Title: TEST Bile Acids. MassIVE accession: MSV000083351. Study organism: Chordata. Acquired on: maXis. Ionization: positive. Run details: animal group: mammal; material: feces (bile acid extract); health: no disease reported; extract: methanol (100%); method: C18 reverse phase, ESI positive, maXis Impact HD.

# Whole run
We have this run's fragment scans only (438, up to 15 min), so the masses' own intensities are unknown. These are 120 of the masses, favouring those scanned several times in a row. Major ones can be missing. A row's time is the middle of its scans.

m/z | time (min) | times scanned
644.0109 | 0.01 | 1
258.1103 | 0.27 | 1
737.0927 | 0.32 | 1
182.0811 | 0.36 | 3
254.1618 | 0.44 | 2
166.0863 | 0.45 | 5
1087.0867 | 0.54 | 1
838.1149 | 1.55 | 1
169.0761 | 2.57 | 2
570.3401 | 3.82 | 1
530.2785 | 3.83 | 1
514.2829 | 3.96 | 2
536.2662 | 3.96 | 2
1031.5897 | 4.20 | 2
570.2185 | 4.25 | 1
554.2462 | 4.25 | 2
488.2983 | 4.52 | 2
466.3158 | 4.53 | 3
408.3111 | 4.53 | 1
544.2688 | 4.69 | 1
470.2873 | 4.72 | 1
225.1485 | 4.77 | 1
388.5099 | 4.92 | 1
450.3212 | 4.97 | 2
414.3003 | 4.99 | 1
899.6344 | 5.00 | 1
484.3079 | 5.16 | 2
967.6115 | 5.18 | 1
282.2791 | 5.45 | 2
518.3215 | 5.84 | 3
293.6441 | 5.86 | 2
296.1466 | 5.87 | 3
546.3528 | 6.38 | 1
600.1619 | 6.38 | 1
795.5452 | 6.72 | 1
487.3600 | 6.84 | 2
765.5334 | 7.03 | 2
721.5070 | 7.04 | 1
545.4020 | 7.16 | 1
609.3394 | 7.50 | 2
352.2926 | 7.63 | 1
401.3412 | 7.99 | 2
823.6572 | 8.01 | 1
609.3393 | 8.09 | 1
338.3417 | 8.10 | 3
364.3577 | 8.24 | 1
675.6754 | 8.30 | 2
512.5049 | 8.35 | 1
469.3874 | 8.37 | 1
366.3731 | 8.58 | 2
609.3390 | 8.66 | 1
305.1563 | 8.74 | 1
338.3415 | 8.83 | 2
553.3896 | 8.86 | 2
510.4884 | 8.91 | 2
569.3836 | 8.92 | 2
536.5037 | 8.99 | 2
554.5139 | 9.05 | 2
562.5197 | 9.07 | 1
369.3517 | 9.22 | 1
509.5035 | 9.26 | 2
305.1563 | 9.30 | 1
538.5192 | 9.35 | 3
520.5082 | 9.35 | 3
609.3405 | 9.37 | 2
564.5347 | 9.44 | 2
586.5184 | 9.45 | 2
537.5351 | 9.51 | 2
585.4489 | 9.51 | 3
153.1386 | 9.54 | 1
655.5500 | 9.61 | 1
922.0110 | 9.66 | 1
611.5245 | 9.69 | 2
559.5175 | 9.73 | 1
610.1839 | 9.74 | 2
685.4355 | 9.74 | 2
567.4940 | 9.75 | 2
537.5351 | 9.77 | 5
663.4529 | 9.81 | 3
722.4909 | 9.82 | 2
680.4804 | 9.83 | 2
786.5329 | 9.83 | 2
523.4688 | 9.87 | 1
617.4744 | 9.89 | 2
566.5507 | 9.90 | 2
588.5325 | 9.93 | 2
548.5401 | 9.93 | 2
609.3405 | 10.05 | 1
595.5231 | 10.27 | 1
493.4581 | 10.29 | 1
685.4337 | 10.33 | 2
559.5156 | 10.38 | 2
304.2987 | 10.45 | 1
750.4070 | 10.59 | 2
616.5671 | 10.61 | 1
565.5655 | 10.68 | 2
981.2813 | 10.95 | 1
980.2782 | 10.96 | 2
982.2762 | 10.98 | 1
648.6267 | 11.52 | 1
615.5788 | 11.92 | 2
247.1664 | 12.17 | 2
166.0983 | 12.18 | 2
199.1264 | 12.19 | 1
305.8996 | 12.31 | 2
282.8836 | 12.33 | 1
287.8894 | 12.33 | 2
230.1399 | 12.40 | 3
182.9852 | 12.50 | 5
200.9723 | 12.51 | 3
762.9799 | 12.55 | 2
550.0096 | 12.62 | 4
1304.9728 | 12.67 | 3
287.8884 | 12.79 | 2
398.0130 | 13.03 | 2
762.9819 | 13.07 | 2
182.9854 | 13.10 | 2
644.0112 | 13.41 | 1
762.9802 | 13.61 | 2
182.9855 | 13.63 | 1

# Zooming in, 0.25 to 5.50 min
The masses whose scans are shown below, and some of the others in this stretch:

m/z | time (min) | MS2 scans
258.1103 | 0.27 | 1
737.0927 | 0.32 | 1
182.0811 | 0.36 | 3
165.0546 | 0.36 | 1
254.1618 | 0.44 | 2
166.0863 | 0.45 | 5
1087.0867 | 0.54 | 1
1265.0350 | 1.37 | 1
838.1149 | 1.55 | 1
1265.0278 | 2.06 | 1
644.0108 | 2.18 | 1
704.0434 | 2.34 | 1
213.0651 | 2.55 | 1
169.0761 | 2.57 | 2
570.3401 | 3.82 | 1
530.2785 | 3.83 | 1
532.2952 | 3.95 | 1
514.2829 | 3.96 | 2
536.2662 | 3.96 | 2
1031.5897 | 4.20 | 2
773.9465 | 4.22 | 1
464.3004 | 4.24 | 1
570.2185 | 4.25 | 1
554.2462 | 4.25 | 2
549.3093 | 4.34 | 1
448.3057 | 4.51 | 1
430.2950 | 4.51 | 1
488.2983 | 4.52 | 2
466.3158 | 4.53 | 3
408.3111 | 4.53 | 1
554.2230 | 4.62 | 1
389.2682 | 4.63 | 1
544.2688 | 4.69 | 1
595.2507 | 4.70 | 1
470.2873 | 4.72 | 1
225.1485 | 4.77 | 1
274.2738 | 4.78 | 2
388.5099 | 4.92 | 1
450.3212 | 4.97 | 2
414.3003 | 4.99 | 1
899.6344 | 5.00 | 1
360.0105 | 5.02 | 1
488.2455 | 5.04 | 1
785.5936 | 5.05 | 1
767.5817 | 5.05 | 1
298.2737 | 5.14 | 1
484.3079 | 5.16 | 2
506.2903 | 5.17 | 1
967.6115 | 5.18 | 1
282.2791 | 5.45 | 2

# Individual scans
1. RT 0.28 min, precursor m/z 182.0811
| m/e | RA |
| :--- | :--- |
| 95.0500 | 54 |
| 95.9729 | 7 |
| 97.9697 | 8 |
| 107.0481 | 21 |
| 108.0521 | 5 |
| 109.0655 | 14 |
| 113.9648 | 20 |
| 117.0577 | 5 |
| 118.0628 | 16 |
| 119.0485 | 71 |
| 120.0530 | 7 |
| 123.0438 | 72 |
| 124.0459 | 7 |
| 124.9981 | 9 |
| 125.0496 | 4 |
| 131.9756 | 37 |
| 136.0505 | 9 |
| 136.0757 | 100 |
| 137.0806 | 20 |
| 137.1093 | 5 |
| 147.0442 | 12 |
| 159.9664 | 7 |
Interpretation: Likely formula C9H11NO3 ([M+H]+, ion C9H12NO3+). A better scan would help confirm this. (p = 0.79).
Chance of each structure for C9H11NO3 [M+H]+:
Tyrosine, NC(Cc1ccc(O)cc1)C(=O)O (0.27)
Adrenalone, CNCC(=O)c1ccc(O)c(O)c1 (0.03)
o-Tyrosine, NC(Cc1ccccc1O)C(=O)O (0.03)
not listed (0.67)

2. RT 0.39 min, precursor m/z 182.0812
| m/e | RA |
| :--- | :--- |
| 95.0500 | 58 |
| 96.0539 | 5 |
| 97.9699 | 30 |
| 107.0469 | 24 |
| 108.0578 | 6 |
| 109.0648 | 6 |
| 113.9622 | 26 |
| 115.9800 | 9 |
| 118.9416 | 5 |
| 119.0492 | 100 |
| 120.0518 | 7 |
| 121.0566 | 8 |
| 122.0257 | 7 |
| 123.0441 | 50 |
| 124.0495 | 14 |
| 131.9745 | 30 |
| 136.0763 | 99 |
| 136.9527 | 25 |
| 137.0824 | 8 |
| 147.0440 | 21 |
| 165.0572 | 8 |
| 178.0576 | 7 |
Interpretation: Likely formula C9H11NO3 ([M+H]+, ion C9H12NO3+). A better scan would help confirm this. (p = 0.79).
Chance of each structure for C9H11NO3 [M+H]+:
Tyrosine, NC(Cc1ccc(O)cc1)C(=O)O (0.27)
Adrenalone, CNCC(=O)c1ccc(O)c(O)c1 (0.03)
o-Tyrosine, NC(Cc1ccccc1O)C(=O)O (0.03)
not listed (0.67)

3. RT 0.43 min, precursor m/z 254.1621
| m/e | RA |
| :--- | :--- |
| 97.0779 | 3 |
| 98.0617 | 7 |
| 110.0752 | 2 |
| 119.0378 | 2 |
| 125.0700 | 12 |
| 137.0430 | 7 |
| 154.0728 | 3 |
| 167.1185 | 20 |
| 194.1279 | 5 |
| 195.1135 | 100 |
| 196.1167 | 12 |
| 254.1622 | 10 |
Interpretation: Tentatively Verpacamide A, NC(N)=NCCCC1NC(=O)C2CCCN2C1=O or a related isomer (C11H19N5O2, [M+H]+). (p = 0.67) Likely class: Carboxylic acids and derivatives.

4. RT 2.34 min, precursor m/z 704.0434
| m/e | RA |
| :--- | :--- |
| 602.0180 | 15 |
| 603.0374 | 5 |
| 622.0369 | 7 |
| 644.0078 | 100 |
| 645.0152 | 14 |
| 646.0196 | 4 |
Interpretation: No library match. Ranked ion formulas (unconfirmed): C19H22ClF3N3O20+, score 0.89. If right, neutral C19H21ClF3N3O20, [M+H]+.

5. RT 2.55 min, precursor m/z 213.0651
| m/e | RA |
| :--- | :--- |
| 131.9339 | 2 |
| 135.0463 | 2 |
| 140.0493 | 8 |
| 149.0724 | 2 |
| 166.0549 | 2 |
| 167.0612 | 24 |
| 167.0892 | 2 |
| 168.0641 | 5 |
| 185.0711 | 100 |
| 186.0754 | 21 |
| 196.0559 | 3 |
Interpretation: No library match. Ranked ion formulas (unconfirmed): C12H9N2O2+, score 0.48. Precursor loses CO to 185.0711.

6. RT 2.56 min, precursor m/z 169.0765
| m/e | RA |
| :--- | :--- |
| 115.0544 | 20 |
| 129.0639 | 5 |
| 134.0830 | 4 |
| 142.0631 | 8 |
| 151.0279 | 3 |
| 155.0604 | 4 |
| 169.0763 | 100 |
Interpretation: Likely formula C11H8N2 ([M+H]+, ion C11H9N2+). (p = 0.86).
Chance of each structure for C11H8N2 [M+H]+:
Norharman, c1ccc2c(c1)[nH]c1cnccc12 (0.10)
Carboline, c1ccc2c(c1)[nH]c1ncccc12 (0.06)
not listed (0.84)

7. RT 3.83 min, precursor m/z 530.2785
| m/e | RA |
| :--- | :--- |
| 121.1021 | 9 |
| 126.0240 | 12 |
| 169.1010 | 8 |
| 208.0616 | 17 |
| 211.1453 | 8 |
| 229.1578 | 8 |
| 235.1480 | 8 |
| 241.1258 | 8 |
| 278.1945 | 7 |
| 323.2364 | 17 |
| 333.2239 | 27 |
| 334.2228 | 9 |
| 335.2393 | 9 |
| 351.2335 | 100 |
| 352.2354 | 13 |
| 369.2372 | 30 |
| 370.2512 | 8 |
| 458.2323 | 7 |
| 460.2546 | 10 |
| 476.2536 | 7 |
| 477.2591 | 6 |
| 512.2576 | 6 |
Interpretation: Best ion formula, uncertain: C26H44NO8S+.

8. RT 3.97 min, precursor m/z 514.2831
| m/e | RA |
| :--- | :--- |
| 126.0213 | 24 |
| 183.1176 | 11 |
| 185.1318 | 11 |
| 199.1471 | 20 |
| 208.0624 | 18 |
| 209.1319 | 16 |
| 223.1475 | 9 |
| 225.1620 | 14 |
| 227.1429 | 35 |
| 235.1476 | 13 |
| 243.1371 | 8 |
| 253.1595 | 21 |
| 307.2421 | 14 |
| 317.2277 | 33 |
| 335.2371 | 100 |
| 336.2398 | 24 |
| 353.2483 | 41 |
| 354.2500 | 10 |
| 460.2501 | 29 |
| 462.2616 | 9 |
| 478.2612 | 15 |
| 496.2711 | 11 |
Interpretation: [M+H]+ of C26H43NO7S; best candidate, uncertain: 7-oxo-taurodeoxycholate, CC(CCC(=O)NCCS(=O)(=O)O)C1CCC2C3C(=O)CC4CC(O)CCC4(C)C3CC(O)C12C. (p = 0.70). Likely class: Steroids and steroid derivatives.
Chance of each structure for C26H43NO7S [M+H]+:
7-oxo-taurodeoxycholate, CC(CCC(=O)NCCS(=O)(=O)O)C1CCC2C3C(=O)CC4CC(O)CCC4(C)C3CC(O)C12C (0.70)
not listed (0.30)

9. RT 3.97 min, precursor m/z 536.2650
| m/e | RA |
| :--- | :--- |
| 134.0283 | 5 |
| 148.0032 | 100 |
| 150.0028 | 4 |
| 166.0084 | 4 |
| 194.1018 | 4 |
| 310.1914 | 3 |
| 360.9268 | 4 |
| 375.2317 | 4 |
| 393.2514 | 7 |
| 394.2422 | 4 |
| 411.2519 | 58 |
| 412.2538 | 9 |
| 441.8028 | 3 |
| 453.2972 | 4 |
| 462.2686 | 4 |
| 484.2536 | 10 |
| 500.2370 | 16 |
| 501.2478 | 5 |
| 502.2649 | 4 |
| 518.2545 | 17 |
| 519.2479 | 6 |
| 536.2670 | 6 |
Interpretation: Comes out with scan 8, and together they fit one molecule, C26H43NO7S, as [M+H]+ there and [M+Na]+ here. From this scan alone: Likely CC(CCC(=O)NCCS(=O)(=O)O)C1CCC2C3C(O)CC4CC(=O)CCC4(C)C3CC(O)C12C or a close isomer (C26H43NO7S, [M+Na]+). (p = 0.72) Likely class: Steroids and steroid derivatives.

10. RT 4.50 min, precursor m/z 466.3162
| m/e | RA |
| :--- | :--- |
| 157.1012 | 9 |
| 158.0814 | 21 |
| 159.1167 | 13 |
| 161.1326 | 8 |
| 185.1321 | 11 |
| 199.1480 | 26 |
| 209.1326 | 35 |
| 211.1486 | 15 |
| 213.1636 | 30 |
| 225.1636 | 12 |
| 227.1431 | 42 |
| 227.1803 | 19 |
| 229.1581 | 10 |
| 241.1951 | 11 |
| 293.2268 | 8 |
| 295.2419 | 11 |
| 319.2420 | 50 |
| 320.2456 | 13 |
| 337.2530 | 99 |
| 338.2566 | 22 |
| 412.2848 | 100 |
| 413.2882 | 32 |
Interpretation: Assigned ions: 412.2848 C26H38NO3+, 337.2530 C24H33O+, 319.2420 C24H31+, 227.1431 C16H19O+. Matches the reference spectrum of glycocholic acid. Formula C26H43NO6, ion [M+H]+, structure CC(CCC(=O)NCC(=O)O)C1CCC2C3C(O)CC4CC(O)CCC4(C)C3CC(O)C12C. Ambiguous: glycohyocholic acid (CC(CCC(=O)NCC(=O)O)C1CCC2C3C(O)C(O)C4CC(O)CCC4(C)C3CCC12C) fits too. Belongs to Lipids and lipid-like molecules / Steroids and steroid derivatives.

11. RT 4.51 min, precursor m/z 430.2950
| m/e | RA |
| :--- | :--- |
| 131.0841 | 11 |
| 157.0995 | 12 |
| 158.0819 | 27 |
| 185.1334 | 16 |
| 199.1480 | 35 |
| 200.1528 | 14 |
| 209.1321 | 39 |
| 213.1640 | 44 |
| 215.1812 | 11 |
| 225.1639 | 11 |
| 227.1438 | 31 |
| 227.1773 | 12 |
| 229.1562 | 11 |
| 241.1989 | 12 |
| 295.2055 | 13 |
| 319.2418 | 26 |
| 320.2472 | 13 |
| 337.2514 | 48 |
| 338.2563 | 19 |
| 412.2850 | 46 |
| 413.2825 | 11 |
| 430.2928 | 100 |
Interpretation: Appears at about the same time as scan 10, and together they fit one molecule, C26H43NO6, as [M+H]+ there and [M+H-2H2O]+ here. Losses: H2O (water) to 412.2850. Level 2: glycocholic acid | C26H43NO6 | [M+H-2H2O]+ | CC(CCC(=O)NCC(=O)O)C1CCC2C3C(O)CC4CC(O)CCC4(C)C3CC(O)C12C. Class: Steroids and steroid derivatives.

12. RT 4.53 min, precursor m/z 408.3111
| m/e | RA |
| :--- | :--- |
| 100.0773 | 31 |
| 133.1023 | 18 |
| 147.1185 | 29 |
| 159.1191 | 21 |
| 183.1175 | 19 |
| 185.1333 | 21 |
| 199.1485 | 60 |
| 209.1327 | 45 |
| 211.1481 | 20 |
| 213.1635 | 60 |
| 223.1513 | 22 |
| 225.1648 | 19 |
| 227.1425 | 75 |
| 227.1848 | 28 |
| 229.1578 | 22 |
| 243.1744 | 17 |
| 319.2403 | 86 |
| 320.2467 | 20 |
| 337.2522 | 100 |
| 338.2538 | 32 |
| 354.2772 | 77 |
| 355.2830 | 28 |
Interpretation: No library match. No formula scored well.

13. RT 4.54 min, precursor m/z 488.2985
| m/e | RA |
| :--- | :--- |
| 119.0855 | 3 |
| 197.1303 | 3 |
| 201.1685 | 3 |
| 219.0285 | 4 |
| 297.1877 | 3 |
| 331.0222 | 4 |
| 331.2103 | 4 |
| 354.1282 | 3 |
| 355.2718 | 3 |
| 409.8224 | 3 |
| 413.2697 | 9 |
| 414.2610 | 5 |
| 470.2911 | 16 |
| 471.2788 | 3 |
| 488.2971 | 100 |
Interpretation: Comes out with scan 10, and the two masses fit one molecule, C26H43NO6, as [M+H]+ there and [M+Na]+ here. That would make the ion C26H43NNaO6+.

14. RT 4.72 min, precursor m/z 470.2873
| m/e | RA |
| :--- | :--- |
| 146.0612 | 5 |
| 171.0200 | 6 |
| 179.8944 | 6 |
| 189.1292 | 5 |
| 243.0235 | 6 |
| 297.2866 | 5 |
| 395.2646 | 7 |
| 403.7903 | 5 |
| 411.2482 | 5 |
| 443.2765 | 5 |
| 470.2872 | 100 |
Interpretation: Ion formula C26H41NNaO5+; adduct and structure open. This ion alone may not settle the call.

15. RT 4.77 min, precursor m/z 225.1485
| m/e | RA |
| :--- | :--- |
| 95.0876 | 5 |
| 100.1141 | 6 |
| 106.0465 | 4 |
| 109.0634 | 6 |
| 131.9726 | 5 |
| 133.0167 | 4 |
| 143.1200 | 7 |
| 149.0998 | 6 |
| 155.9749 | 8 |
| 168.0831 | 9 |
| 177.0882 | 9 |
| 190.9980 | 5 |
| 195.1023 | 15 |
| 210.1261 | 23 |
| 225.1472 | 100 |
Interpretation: Best ion formula, uncertain: C13H21O3+.

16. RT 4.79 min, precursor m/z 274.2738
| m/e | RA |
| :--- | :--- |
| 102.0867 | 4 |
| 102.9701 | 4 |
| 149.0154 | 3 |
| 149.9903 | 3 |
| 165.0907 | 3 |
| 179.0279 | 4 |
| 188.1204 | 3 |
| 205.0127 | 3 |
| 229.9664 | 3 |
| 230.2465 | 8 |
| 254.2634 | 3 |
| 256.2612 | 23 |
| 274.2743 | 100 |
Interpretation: Best ion formula, uncertain: C16H36NO2+.

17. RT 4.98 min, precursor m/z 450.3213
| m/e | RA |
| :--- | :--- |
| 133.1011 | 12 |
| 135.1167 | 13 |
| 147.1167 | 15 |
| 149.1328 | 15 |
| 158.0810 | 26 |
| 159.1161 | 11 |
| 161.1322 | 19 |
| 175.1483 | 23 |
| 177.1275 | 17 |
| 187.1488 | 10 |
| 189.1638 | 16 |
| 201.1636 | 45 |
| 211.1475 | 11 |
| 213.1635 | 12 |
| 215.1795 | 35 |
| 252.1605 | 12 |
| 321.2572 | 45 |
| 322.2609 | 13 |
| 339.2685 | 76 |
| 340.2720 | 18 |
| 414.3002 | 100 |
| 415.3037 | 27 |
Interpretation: Likely Glycoursodeoxycholic acid, CC(CCC(=O)NCC(=O)O)C1CCC2C3C(O)CC4CC(O)CCC4(C)C3CCC12C (C26H43NO5, [M+H]+). (p = 0.84). Likely class: Steroids and steroid derivatives.
Chance of each structure for C26H43NO5 [M+H]+:
Glycoursodeoxycholic acid, CC(CCC(=O)NCC(=O)O)C1CCC2C3C(O)CC4CC(O)CCC4(C)C3CCC12C (0.84)
glycodeoxycholic acid, CC(CCC(=O)NCC(=O)O)C1CCC2C3CCC4CC(O)CCC4(C)C3CC(O)C12C (0.03)
not listed (0.13)

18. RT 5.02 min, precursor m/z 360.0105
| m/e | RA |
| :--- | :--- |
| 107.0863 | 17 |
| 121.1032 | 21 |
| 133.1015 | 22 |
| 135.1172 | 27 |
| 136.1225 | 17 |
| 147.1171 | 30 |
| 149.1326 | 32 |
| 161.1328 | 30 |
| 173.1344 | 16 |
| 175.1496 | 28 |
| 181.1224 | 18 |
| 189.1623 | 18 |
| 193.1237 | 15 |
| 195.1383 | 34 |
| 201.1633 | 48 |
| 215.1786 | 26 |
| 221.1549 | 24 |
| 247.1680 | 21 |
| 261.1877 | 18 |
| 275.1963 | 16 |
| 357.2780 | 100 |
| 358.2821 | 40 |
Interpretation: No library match. No formula scored well. By mass alone: 149.1326 C11H17+, 147.1171 C11H15+, 135.1172 C10H15+, 133.1015 C10H13+.

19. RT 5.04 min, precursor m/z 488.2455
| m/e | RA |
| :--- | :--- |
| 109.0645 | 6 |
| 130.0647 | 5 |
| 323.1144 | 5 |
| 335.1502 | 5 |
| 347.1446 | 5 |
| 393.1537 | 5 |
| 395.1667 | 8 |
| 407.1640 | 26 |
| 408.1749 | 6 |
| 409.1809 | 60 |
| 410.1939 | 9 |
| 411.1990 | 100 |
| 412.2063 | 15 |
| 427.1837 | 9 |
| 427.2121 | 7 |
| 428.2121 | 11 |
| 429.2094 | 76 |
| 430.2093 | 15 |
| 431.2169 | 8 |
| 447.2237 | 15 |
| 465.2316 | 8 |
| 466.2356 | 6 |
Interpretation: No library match. No formula scored well. By mass alone: 130.0647 C9H8N+, 109.0645 C7H9O+.

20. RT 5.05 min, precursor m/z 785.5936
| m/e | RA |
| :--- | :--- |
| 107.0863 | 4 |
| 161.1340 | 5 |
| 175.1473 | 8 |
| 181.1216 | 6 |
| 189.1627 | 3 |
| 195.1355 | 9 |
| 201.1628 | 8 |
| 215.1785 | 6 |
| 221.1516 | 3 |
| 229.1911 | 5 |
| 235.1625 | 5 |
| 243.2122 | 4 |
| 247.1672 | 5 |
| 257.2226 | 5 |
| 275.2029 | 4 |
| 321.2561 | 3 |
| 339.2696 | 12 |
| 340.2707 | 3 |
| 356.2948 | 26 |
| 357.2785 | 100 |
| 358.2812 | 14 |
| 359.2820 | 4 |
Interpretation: Assigned product ions: 357.2785 C24H37O2+, 215.1785 C16H23+, 181.1216 C11H17O2+, 175.1473 C13H19+, 107.0863 C8H11+. Best ion formula, uncertain: C48H81O8+. (p = 0.80)

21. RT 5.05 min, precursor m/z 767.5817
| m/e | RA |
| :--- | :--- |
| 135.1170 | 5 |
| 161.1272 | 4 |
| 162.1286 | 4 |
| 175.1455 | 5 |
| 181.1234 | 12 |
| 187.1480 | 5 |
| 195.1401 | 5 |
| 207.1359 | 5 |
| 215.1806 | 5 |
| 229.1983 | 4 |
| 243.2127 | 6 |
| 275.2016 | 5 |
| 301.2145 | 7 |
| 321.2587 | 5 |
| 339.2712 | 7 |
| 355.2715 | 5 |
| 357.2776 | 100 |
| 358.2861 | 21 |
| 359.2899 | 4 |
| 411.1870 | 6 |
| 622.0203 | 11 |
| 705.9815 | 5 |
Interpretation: Best ion formula, uncertain: C48H79O7+. This ion alone may not settle the call.

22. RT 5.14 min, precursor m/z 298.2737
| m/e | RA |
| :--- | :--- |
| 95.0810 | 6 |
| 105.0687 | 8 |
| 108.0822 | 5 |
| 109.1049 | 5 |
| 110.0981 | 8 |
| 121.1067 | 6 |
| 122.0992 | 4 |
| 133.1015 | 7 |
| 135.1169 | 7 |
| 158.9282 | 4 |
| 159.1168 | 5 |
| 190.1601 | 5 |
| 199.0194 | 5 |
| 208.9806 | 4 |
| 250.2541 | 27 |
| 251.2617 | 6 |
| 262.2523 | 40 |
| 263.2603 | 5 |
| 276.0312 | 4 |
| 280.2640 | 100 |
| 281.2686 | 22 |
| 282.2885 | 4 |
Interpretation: Assigned ions: 280.2640 C18H34NO+, 262.2523 C18H32N+, 135.1169 C10H15+, 133.1015 C10H13+. Likely formula C18H35NO2 ([M+H]+, ion C18H36NO2+). (p = 0.94)

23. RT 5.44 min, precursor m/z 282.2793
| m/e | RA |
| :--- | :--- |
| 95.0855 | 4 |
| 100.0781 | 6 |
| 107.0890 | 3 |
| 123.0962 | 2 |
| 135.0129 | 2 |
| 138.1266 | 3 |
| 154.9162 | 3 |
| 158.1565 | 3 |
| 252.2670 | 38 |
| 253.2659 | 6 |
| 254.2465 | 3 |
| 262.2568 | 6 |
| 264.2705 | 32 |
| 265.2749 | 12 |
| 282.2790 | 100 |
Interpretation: Ion formula C18H36NO+; adduct and structure open. A better scan would help confirm this.

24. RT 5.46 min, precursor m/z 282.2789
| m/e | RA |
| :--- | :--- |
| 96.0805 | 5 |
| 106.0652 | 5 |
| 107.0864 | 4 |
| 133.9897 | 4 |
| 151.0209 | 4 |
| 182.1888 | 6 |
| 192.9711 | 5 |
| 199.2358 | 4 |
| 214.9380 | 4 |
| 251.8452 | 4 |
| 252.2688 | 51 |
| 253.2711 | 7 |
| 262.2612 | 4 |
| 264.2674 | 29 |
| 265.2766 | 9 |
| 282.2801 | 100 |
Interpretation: Fragment formulas: 252.2688 C17H34N+, 107.0864 C8H11+, 96.0805 C6H10N+. Ion formula C18H36NO+; adduct and structure open. (p = 0.99)

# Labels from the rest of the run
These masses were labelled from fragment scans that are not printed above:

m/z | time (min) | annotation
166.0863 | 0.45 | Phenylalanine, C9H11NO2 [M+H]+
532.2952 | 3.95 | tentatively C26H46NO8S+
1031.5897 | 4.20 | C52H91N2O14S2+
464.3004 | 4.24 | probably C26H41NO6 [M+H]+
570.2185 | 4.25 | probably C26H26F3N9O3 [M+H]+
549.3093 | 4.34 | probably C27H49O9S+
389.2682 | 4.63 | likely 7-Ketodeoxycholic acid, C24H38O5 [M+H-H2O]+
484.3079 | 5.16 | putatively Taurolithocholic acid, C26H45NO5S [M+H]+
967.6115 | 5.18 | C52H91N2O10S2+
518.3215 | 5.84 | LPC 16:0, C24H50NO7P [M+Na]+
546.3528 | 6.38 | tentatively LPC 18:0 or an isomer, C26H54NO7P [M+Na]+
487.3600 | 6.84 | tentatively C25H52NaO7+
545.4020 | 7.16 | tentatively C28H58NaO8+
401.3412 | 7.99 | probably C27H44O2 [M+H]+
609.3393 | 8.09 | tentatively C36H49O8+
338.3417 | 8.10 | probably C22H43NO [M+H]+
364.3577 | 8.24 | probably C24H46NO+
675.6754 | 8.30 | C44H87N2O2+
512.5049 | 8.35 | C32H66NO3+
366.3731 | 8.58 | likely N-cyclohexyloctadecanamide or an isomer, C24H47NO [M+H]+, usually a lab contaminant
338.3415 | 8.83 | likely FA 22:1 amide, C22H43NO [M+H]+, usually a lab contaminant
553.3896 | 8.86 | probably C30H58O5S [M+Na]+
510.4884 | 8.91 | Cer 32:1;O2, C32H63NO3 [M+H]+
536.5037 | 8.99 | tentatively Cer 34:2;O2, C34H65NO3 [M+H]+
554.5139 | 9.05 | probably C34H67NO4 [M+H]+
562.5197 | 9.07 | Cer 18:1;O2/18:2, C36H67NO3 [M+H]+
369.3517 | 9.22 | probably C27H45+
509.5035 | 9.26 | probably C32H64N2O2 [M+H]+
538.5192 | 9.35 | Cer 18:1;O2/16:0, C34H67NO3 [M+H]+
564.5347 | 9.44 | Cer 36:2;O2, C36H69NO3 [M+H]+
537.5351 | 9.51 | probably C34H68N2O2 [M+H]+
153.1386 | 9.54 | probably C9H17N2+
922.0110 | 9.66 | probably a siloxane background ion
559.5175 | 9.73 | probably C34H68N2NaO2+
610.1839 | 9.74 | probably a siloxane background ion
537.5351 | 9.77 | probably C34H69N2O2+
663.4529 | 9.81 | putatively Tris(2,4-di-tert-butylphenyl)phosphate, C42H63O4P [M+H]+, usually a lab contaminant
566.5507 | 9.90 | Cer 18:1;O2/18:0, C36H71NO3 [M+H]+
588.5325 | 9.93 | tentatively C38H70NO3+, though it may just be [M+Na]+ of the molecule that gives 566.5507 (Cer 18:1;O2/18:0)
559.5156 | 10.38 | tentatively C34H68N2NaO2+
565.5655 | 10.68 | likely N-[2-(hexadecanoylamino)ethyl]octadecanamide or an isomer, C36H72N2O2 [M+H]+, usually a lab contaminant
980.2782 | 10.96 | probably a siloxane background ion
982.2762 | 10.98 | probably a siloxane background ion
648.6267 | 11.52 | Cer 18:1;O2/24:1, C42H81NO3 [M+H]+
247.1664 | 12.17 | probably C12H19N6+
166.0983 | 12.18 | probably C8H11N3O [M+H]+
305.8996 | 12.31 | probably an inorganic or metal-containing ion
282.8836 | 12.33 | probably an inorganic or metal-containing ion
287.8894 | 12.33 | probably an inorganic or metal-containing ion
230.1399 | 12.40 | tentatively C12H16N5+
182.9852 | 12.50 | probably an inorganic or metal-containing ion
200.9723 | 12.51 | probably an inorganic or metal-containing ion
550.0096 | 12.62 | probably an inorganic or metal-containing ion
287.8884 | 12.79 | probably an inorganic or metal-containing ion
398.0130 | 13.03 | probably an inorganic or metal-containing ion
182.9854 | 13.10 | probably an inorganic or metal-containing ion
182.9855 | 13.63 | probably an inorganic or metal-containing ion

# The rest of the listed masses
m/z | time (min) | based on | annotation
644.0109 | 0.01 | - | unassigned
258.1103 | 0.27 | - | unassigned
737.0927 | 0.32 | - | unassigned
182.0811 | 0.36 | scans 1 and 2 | probably C9H11NO3 [M+H]+
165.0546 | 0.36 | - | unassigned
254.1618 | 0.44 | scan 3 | tentatively Verpacamide A or an isomer, C11H19N5O2 [M+H]+
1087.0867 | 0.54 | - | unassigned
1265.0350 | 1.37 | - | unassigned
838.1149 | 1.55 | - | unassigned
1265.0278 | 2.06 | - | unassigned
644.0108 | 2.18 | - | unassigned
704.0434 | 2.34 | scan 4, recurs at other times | unassigned (perhaps background, or a peak's tail)
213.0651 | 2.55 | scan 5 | unassigned
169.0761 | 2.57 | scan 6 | probably C11H8N2 [M+H]+
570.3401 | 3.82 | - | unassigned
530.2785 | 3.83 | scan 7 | tentatively C26H44NO8S+
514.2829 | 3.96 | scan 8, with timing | tentatively 7-oxo-taurodeoxycholate, C26H43NO7S [M+H]+, though it may just be [M+H]+ of the molecule that gives 536.2662 (C26H43NO7S)
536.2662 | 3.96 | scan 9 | likely CC(CCC(=O)NCCS(=O)(=O)O)C1CCC2C3C(O)CC4CC(=O)CCC4(C)C3CC(O)C12C or an isomer, C26H43NO7S [M+Na]+
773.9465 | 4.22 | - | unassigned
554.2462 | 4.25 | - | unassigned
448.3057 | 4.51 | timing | probably [M+H-H2O]+ of the molecule that gives 466.3158 (putatively glycocholic acid or an isomer)
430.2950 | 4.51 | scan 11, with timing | probably [M+H-2H2O]+ of the molecule that gives 466.3158 (putatively glycocholic acid or an isomer)
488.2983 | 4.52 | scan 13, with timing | probably [M+Na]+ of the molecule that gives 466.3158 (putatively glycocholic acid or an isomer)
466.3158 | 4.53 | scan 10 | putatively glycocholic acid or an isomer, C26H43NO6 [M+H]+
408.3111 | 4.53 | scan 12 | unassigned
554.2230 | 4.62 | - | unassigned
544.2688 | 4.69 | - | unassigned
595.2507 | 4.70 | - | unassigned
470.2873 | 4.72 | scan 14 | probably C26H41NNaO5+
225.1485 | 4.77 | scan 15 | tentatively C13H21O3+
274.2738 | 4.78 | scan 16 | tentatively C16H36NO2+
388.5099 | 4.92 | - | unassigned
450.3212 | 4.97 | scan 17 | likely Glycoursodeoxycholic acid, C26H43NO5 [M+H]+
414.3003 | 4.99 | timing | probably [M+H-2H2O]+ of the molecule that gives 450.3212 (likely Glycoursodeoxycholic acid)
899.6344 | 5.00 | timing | probably [2M+H]+ of the molecule that gives 450.3212 (likely Glycoursodeoxycholic acid)
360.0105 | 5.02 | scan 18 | unassigned
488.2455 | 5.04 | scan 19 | unassigned
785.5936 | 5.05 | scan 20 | tentatively C48H81O8+
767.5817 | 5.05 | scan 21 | tentatively C48H79O7+
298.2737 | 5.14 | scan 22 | probably C18H35NO2 [M+H]+
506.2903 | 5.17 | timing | probably [M+Na]+ of the molecule that gives 484.3079 (putatively Taurolithocholic acid)
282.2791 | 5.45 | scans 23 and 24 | probably C18H36NO+
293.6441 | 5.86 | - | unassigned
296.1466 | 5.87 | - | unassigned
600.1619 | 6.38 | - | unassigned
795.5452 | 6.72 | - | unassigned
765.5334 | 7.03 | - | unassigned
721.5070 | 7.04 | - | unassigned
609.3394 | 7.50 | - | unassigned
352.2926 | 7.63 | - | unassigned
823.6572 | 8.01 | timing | probably [2M+Na]+ of the molecule that gives 401.3412 (C27H44O2)
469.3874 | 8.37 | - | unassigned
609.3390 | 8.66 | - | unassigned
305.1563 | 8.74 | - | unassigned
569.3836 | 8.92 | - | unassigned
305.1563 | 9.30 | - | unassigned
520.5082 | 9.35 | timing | probably [M+H-H2O]+ of the molecule that gives 538.5192 (Cer 18:1;O2/16:0)
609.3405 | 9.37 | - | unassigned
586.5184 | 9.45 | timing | probably [M+Na]+ of the molecule that gives 564.5347 (Cer 36:2;O2)
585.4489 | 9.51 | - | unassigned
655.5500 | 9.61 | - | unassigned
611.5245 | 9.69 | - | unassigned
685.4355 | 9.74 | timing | probably [M+Na]+ of the molecule that gives 663.4529 (putatively Tris(2,4-di-tert-butylphenyl)phosphate), usually a lab contaminant
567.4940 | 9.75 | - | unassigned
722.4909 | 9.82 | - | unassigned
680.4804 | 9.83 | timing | probably [M+NH4]+ of the molecule that gives 663.4529 (putatively Tris(2,4-di-tert-butylphenyl)phosphate), usually a lab contaminant
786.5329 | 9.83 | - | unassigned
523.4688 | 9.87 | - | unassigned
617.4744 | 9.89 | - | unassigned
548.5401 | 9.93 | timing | probably [M+H-H2O]+ of the molecule that gives 566.5507 (Cer 18:1;O2/18:0)
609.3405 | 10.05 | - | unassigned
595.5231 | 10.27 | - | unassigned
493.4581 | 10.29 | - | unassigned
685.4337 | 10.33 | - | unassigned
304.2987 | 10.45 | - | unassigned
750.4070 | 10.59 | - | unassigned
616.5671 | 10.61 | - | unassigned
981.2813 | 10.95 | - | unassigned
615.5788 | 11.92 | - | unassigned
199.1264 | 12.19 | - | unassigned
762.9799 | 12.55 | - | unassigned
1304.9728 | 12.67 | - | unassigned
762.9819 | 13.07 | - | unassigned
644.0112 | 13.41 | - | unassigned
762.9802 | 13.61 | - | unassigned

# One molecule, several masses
- At 4.53 min, 4 masses probably come from one molecule, putatively glycocholic acid or an isomer (C26H43NO6): 466.3158 [M+H]+, 488.2983 [M+Na]+, 448.3057 [M+H-H2O]+ and 430.2950 [M+H-2H2O]+.
- At 4.97 min, 3 masses probably come from one molecule, likely Glycoursodeoxycholic acid (C26H43NO5): 450.3212 [M+H]+, 414.3003 [M+H-2H2O]+ and 899.6344 [2M+H]+.
- At 5.16 min, 2 masses probably come from one molecule, putatively Taurolithocholic acid (C26H45NO5S): 484.3079 [M+H]+ and 506.2903 [M+Na]+.
- At 7.99 min, 2 masses probably come from one molecule, C27H44O2: 401.3412 [M+H]+ and 823.6572 [2M+Na]+.
- At 9.35 min, 2 masses probably come from one molecule, Cer 18:1;O2/16:0 (C34H67NO3): 538.5192 [M+H]+ and 520.5082 [M+H-H2O]+.
- At 9.44 min, 2 masses probably come from one molecule, Cer 36:2;O2 (C36H69NO3): 564.5347 [M+H]+ and 586.5184 [M+Na]+.
- At 9.81 min, 3 masses probably come from one molecule, putatively Tris(2,4-di-tert-butylphenyl)phosphate (C42H63O4P), usually a lab contaminant: 663.4529 [M+H]+, 685.4355 [M+Na]+ and 680.4804 [M+NH4]+.
- At 9.90 min, 2 masses probably come from one molecule, Cer 18:1;O2/18:0 (C36H71NO3): 566.5507 [M+H]+ and 548.5401 [M+H-H2O]+.